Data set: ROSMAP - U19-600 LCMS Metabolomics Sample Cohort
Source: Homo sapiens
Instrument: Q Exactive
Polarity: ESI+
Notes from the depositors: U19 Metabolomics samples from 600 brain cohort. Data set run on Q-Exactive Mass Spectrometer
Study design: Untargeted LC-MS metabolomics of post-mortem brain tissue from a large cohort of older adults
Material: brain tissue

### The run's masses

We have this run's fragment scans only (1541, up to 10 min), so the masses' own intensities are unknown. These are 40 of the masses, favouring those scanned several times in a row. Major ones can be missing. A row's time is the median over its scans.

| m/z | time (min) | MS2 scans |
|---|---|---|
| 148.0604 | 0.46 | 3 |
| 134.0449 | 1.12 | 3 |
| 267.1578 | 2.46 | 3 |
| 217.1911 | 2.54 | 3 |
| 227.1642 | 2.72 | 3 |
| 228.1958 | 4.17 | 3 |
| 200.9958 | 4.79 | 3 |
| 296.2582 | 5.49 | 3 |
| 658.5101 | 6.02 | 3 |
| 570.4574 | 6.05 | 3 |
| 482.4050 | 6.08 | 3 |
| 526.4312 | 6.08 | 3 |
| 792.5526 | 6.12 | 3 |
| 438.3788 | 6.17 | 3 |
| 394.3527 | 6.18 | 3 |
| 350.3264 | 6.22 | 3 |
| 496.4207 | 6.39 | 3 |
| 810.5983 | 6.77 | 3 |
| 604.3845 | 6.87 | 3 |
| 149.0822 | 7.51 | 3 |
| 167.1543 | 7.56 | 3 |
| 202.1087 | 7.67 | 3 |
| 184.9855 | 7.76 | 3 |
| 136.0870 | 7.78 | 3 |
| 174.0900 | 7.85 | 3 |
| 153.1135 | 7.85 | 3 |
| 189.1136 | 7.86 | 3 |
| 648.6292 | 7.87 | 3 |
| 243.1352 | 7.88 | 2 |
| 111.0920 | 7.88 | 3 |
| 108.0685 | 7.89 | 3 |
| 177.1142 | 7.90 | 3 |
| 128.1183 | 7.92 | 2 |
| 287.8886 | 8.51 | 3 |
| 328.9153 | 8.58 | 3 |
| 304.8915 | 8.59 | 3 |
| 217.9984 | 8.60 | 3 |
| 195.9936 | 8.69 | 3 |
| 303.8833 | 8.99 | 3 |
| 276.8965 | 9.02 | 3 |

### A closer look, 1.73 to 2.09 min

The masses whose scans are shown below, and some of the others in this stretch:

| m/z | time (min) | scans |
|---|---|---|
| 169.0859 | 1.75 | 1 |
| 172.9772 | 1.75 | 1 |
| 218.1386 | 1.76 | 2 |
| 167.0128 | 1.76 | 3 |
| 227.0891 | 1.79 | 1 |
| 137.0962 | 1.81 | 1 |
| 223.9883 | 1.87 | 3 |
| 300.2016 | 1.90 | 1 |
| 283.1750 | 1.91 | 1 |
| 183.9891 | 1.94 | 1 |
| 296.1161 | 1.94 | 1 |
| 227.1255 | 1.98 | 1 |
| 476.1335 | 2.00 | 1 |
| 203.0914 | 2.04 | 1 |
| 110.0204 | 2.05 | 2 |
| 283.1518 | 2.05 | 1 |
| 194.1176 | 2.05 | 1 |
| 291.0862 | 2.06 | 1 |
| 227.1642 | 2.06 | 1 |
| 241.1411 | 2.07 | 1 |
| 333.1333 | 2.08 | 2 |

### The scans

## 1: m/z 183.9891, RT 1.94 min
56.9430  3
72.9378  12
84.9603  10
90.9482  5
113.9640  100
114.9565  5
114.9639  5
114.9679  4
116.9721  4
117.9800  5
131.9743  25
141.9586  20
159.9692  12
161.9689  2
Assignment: Reads as inorganic or metal-containing ion.

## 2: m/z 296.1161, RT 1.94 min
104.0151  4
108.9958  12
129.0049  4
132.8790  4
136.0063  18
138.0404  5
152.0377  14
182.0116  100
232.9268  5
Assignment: Likely formula C11H21NO6S ([M+H]+, ion C11H22NO6S+). Likely class: Carboxylic acids and derivatives.
Peak assignments: 182.0116: C4H8NO5S+ | 152.0377: C4H10NO3S+ | 138.0404: C3H8NO5+ | 136.0063: C3H6NO3S+ | 108.9958: C2H5O3S+
Structure candidates for C11H21NO6S [M+H]+, most likely first: CCCCCC(=O)CC(NCCS(=O)(=O)O)C(=O)O (in silico): 19% | not listed: 81%

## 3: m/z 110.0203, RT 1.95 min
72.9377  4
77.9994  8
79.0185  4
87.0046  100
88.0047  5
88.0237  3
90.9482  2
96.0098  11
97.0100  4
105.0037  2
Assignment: Reads as inorganic or metal-containing ion. A better scan would help confirm this.

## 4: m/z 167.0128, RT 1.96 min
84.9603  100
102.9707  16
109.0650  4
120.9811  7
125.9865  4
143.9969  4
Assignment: Reads as inorganic or metal-containing ion.

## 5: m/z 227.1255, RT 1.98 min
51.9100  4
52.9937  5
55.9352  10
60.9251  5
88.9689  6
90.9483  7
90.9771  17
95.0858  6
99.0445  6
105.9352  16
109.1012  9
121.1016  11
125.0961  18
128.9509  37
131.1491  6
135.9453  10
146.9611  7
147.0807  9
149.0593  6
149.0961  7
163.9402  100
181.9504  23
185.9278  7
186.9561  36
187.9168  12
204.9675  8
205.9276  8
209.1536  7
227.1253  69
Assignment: Ion formula probably C10H20NaO4+. The call may need more than this one scan. Much of the strong signal is not assigned to this ion.

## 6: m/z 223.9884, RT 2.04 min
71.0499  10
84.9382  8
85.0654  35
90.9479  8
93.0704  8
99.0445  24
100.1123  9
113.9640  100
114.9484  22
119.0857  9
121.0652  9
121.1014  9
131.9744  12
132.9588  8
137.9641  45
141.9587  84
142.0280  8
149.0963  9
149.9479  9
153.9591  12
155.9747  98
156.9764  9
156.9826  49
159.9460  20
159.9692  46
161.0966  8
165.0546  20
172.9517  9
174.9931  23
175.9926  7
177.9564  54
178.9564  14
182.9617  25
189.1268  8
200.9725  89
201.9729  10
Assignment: Reads as inorganic or metal-containing ion.

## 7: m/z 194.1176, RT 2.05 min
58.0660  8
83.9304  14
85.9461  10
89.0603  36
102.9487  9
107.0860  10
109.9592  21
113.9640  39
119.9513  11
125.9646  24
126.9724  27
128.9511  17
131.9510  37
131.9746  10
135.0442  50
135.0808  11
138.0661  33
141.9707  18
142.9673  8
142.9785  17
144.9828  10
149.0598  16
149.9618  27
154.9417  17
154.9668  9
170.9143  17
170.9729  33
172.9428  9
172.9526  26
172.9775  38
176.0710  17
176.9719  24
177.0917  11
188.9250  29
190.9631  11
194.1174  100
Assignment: Likely formula C11H15NO2 ([M+H]+, ion C11H16NO2+). Much of the strong signal is not assigned to this ion.

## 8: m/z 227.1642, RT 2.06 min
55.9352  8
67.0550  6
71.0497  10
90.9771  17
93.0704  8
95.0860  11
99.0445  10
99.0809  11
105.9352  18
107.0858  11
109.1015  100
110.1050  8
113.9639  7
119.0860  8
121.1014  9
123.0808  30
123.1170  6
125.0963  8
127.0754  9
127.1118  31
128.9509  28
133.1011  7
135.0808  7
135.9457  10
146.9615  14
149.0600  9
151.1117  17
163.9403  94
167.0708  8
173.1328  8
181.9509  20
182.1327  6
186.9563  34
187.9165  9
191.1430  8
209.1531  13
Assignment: Likely formula C13H22O3 ([M+H]+, ion C13H23O3+).

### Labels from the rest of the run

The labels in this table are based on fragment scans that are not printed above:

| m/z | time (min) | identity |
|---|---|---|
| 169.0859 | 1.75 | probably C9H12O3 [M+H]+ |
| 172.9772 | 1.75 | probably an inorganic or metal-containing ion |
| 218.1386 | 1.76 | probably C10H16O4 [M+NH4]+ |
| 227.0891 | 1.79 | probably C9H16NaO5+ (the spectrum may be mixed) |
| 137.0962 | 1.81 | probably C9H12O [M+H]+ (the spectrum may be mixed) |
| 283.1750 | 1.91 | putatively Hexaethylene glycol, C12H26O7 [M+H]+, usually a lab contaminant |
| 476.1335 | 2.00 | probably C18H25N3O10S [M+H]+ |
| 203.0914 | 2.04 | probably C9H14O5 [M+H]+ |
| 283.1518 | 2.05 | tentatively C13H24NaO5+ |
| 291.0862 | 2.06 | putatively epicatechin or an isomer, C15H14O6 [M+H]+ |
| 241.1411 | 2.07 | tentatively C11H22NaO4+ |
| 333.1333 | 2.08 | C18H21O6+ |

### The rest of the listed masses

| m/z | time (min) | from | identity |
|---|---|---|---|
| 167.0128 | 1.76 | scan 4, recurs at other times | probably an inorganic or metal-containing ion (perhaps background, or a peak's tail) |
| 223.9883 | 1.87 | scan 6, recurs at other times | probably an inorganic or metal-containing ion (perhaps background, or a peak's tail) |
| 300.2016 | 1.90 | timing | probably [M+NH4]+ of the molecule that gives 283.1750 (putatively Hexaethylene glycol), usually a lab contaminant |
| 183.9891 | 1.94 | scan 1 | probably an inorganic or metal-containing ion |
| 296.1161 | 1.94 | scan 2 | probably C11H21NO6S [M+H]+ |
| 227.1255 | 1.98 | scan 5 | tentatively C10H20NaO4+ (the spectrum may be mixed) |
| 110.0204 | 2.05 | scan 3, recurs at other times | probably an inorganic or metal-containing ion (perhaps background, or a peak's tail) |
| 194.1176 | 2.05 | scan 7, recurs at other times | probably C11H15NO2 [M+H]+ (the spectrum may be mixed) (perhaps background, or a peak's tail) |
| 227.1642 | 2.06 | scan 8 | probably C13H22O3 [M+H]+ |

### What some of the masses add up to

- At 1.91 min, 2 masses probably come from one molecule, putatively Hexaethylene glycol (C12H26O7), usually a lab contaminant: 283.1750 [M+H]+ and 300.2016 [M+NH4]+.